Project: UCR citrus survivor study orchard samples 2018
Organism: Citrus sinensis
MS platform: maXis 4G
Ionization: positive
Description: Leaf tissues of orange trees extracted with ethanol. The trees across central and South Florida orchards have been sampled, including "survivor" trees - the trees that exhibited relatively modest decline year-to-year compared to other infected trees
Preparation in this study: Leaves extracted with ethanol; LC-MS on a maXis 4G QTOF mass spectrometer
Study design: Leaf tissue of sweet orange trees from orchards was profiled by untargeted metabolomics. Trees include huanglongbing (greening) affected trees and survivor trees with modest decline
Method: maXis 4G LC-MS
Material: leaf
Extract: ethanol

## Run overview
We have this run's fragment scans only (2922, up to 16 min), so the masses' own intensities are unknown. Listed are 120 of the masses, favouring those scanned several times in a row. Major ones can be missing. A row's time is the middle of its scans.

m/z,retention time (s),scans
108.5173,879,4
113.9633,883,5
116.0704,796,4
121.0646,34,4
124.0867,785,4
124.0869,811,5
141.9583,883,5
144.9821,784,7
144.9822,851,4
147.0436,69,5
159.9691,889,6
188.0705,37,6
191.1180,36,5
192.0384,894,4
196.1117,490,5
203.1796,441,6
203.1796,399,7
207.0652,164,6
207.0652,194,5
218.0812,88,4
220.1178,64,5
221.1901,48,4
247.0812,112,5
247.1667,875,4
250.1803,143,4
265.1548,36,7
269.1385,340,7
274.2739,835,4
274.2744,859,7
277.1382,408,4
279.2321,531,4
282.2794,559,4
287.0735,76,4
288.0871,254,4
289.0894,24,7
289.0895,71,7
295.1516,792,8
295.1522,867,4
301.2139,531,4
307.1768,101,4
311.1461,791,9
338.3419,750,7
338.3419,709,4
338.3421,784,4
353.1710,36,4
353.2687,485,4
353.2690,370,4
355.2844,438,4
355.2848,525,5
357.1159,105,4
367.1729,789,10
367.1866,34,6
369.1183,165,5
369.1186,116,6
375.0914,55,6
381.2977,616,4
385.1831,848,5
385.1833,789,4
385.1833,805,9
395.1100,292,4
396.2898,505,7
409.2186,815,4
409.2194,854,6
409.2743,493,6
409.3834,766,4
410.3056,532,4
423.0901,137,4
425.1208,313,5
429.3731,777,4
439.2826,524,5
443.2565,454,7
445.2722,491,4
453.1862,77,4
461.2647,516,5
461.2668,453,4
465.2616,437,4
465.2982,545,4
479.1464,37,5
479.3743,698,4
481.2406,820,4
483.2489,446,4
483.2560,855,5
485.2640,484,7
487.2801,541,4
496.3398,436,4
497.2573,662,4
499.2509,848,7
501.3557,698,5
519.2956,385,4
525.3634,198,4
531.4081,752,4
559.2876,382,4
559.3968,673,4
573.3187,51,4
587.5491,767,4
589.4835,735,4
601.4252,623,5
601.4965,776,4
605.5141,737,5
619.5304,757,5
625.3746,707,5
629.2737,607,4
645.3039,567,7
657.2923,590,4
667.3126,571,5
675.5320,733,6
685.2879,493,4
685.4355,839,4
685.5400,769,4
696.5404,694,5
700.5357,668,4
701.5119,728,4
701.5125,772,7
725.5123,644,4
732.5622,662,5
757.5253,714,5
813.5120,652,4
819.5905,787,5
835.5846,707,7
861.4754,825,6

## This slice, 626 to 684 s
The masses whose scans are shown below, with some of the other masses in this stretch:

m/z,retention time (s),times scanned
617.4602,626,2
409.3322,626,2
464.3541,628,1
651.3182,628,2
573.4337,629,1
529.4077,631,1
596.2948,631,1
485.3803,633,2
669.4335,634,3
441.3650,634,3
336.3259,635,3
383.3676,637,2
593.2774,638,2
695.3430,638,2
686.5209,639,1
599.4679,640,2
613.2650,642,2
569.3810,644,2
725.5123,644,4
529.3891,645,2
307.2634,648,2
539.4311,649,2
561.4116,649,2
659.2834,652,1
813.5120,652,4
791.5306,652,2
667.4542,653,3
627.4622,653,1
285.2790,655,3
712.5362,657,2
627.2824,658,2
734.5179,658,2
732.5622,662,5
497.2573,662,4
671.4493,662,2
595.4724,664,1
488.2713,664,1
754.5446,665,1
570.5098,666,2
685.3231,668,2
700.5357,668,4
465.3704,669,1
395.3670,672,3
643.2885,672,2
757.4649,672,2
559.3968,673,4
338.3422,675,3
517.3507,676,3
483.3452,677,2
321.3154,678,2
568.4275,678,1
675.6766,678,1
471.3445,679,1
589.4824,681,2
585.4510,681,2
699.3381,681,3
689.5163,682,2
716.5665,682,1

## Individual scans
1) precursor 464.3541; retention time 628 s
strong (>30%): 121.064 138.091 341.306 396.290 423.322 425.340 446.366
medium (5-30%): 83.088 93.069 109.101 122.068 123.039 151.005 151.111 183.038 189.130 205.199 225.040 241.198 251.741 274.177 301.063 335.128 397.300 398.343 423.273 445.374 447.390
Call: Tentative composition C31H46NO2+. A better scan would help confirm this.

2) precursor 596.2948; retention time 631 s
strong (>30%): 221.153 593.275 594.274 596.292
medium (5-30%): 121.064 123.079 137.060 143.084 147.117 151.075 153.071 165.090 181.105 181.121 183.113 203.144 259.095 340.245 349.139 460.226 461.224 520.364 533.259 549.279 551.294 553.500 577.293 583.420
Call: Tentative composition C35H39N4O5+. The selected precursor is its M+1 isotope peak.

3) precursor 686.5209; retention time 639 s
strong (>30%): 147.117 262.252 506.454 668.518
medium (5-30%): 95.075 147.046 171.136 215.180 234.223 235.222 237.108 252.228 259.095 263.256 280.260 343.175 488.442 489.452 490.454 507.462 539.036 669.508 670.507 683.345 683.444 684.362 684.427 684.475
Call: Likely the lipid HexCer 32:2;O3 (C38H71NO9, [M+H]+).

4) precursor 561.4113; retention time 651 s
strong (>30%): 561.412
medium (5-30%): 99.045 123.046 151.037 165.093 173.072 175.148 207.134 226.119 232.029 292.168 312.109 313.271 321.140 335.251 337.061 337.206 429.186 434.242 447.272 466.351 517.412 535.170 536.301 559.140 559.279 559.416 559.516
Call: Tentative composition C32H58NaO6+. Another ion of the same compound would help confirm this. Some main peaks are unassigned, so the spectrum may be mixed.

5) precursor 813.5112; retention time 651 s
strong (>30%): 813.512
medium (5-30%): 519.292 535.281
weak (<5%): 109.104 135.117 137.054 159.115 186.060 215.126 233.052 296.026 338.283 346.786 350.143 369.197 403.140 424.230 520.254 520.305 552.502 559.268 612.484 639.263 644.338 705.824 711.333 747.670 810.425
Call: Tentative composition C45H74NaO11+. A better scan would help confirm this.

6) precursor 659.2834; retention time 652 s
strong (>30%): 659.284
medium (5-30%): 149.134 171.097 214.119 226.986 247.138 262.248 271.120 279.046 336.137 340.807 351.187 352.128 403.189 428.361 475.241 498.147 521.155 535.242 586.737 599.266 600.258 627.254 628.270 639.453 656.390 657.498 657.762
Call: Tentative composition C36H44NaO10+. A better scan would help confirm this.

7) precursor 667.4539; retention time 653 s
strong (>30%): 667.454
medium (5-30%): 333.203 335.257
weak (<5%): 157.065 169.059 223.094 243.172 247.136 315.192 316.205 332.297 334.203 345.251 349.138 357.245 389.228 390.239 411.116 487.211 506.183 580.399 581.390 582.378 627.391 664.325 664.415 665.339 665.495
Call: Unassigned.

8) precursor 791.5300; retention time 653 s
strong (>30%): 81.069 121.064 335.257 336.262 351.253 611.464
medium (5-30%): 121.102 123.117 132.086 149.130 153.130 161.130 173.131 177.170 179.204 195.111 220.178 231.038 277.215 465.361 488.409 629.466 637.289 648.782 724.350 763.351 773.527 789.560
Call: Tentative composition C45H75O11+.

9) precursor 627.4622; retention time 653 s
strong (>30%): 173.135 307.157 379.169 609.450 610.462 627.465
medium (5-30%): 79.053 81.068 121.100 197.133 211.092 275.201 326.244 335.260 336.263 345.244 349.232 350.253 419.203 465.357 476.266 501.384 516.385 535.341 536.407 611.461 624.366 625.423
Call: Tentative composition C39H63O6+. A better scan would help confirm this.

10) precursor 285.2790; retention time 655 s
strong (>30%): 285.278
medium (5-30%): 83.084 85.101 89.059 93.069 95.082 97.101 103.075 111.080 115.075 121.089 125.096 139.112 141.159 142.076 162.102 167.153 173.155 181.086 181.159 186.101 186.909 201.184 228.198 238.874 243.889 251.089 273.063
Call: Ion formula C18H37O2+; adduct and structure open.

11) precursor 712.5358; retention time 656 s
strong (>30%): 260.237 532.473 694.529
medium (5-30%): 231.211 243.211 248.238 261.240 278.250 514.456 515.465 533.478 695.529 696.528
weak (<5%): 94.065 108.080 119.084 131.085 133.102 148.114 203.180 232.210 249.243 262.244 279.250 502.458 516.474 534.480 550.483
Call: A weak lead: HexCer 34:3;O3, C40H73NO9, [M+H]+.
Assigned peaks: m/z 231.211 C17H27+; m/z 243.211 C18H27+; m/z 260.237 C18H30N+; m/z 515.465 C31H63O5+ (C9H11NO4 lost); m/z 532.473 C34H62NO3+ (C6H12O6 lost); m/z 533.478 C31H65O6+ (C9H9NO3 lost)

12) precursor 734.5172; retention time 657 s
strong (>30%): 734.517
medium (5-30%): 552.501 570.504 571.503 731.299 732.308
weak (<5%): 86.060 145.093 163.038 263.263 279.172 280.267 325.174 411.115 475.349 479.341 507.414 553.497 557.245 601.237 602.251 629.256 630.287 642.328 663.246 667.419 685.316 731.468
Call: Comes out with scan 11, and together they fit one molecule, C40H73NO9, as [M+H]+ there and [M+Na]+ here. That would make the ion C40H73NNaO9+.

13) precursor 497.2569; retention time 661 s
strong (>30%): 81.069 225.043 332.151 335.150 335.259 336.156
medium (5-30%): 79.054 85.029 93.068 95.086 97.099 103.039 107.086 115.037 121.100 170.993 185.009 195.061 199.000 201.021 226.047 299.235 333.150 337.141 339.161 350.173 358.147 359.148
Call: Tentative composition C26H41O7S+.

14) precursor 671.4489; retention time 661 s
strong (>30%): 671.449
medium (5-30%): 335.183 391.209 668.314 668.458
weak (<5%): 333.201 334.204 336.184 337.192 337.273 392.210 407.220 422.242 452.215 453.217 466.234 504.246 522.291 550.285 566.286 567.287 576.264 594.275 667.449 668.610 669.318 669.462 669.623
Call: Tentative composition C38H64NaO8+.

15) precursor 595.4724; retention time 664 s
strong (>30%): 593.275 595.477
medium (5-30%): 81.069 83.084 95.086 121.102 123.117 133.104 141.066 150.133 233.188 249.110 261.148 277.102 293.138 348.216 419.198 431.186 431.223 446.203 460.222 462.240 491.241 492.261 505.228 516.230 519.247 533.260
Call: Low-mass fragments fit 123.117 C9H15+, 95.086 C7H11+.

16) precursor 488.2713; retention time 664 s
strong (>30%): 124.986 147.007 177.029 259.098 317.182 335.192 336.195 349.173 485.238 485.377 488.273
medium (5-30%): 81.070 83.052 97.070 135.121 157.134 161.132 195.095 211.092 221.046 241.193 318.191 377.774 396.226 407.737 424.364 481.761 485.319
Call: Low-mass fragments fit 157.134 C8H17N2O+, 81.070 C6H9+.

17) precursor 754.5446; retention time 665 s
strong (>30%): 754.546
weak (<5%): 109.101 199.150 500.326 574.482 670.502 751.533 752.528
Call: Ion formula C40H77NNaO10+; adduct and structure open. Another ion of the same compound would help confirm this.

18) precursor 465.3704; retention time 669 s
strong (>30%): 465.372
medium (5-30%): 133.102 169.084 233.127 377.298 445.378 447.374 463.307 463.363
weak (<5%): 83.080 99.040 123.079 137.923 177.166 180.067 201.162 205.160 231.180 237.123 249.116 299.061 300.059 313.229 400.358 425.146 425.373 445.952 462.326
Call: Ion formula C30H50NaO2+; adduct and structure open. Another ion of the same compound would help confirm this.

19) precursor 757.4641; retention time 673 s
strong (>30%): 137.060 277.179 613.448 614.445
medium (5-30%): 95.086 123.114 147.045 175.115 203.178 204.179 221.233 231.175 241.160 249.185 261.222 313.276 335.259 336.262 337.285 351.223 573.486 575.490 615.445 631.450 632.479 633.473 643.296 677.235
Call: Low-mass fragments fit 137.060 C8H9O2+, 95.086 C7H11+.

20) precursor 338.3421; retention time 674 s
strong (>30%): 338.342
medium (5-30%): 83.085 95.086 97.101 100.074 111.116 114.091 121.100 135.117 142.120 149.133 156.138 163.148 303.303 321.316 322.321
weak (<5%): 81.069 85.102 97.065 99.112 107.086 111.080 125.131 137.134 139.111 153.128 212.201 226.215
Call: Ion C22H44NO+, likely [M+H]+ of C22H43NO; structure open. Likely class: Fatty Acyls.
Assigned peaks: m/z 83.085 C6H11+; m/z 85.102 C6H13+; m/z 95.086 C7H11+; m/z 97.065 C6H9O+; m/z 97.101 C7H13+; m/z 107.086 C8H11+; m/z 111.080 C7H11O+; m/z 111.116 C8H15+; m/z 114.091 C6H12NO+; m/z 125.131 C9H17+; m/z 135.117 C10H15+; m/z 139.111 C9H15O+ (C13H29N lost); m/z 149.133 C11H17+; m/z 153.128 C10H17O+ (C12H27N lost); m/z 156.138 C9H18NO+ (C13H26 lost); m/z 163.148 C12H19+; m/z 212.201 C13H26NO+ (C9H18 lost); m/z 303.303 C22H39+ (H2O + NH3 lost); m/z 321.316 C22H41O+ (NH3 lost); m/z 338.342 C22H44NO+ precursor

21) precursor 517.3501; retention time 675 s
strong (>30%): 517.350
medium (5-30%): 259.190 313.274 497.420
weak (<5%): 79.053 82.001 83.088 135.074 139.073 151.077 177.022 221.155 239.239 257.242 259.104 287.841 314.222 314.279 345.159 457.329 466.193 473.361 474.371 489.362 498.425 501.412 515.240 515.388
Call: Precursor loses CO2 to 473.361.

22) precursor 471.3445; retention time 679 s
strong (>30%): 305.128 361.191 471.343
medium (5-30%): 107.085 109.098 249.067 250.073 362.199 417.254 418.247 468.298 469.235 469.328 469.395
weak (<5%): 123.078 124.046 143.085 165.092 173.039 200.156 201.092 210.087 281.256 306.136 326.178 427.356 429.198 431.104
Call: Low-mass fragments fit 165.092 C10H13O2+, 143.085 C11H11+.

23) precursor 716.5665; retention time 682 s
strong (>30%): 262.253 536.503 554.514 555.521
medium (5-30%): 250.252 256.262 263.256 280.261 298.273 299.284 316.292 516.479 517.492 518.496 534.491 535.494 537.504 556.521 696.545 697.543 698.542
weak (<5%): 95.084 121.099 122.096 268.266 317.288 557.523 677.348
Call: Ion C40H78NO9+, likely [M+H]+ of C40H77NO9; structure open.
Assigned peaks: m/z 122.096 C8H12N+; m/z 262.253 C18H32N+; m/z 536.503 C34H66NO3+ (C6H12O6 lost); m/z 554.514 C34H68NO4+ (C6H10O5 lost)

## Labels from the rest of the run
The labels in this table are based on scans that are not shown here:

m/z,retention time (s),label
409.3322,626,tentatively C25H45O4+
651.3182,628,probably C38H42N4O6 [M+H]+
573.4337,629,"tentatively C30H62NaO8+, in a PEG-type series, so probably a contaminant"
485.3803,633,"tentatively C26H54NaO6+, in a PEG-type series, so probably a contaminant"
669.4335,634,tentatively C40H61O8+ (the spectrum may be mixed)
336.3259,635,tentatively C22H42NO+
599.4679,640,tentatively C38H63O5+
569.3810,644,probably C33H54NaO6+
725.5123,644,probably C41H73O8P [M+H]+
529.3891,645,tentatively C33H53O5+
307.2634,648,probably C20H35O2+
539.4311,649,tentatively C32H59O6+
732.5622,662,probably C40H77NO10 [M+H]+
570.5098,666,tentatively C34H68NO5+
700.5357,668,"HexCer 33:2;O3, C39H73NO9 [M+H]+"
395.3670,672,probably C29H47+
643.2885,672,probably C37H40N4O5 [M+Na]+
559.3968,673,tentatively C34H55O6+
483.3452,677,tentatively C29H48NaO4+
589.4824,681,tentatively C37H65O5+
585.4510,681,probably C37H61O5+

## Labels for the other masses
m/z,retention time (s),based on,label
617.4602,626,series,"probably a PEG-type polymer or detergent, in a series 44.026 Da apart in neutral mass"
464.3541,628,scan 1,tentatively C31H46NO2+
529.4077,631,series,"probably a PEG-type polymer or detergent, in a series 44.026 Da apart in neutral mass"
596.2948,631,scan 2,perhaps an isotope peak of C35H39N4O5+
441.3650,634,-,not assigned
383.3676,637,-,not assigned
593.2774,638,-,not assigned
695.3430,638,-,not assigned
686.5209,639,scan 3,"likely HexCer 32:2;O3, C38H71NO9 [M+H]+"
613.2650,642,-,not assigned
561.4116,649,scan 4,tentatively C32H58NaO6+ (the spectrum may be mixed)
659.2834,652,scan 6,tentatively C36H44NaO10+
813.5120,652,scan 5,tentatively C45H74NaO11+
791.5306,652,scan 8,tentatively C45H75O11+
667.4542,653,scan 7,not assigned
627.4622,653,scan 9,tentatively C39H63O6+
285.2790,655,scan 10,probably C18H37O2+
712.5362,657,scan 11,"tentatively HexCer 34:3;O3, C40H73NO9 [M+H]+"
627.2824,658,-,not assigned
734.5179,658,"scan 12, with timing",probably [M+Na]+ of the molecule that gives 712.5362 (tentatively HexCer 34:3;O3)
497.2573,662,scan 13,tentatively C26H41O7S+
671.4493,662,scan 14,tentatively C38H64NaO8+
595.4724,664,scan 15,not assigned
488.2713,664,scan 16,not assigned
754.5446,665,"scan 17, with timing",probably [M+Na]+ of the molecule that gives 732.5622 (C40H77NO10)
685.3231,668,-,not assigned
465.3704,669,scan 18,probably C30H50NaO2+
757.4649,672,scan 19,not assigned
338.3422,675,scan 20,probably C22H43NO [M+H]+
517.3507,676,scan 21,not assigned
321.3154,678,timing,probably [M+H-NH3]+ of the molecule that gives 338.3422 (C22H43NO)
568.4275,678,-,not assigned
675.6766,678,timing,probably [2M+H]+ of the molecule that gives 338.3422 (C22H43NO)
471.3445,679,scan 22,not assigned
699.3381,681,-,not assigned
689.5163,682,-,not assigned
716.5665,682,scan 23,probably C40H77NO9 [M+H]+

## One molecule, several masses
- At 657 s, 2 masses probably come from one molecule, tentatively HexCer 34:3;O3 (C40H73NO9): 712.5362 [M+H]+ and 734.5179 [M+Na]+.
- At 662 s, 2 masses probably come from one molecule, C40H77NO10: 732.5622 [M+H]+ and 754.5446 [M+Na]+.
- At 675 s, 3 masses probably come from one molecule, C22H43NO: 338.3422 [M+H]+, 675.6766 [2M+H]+ and 321.3154 [M+H-NH3]+.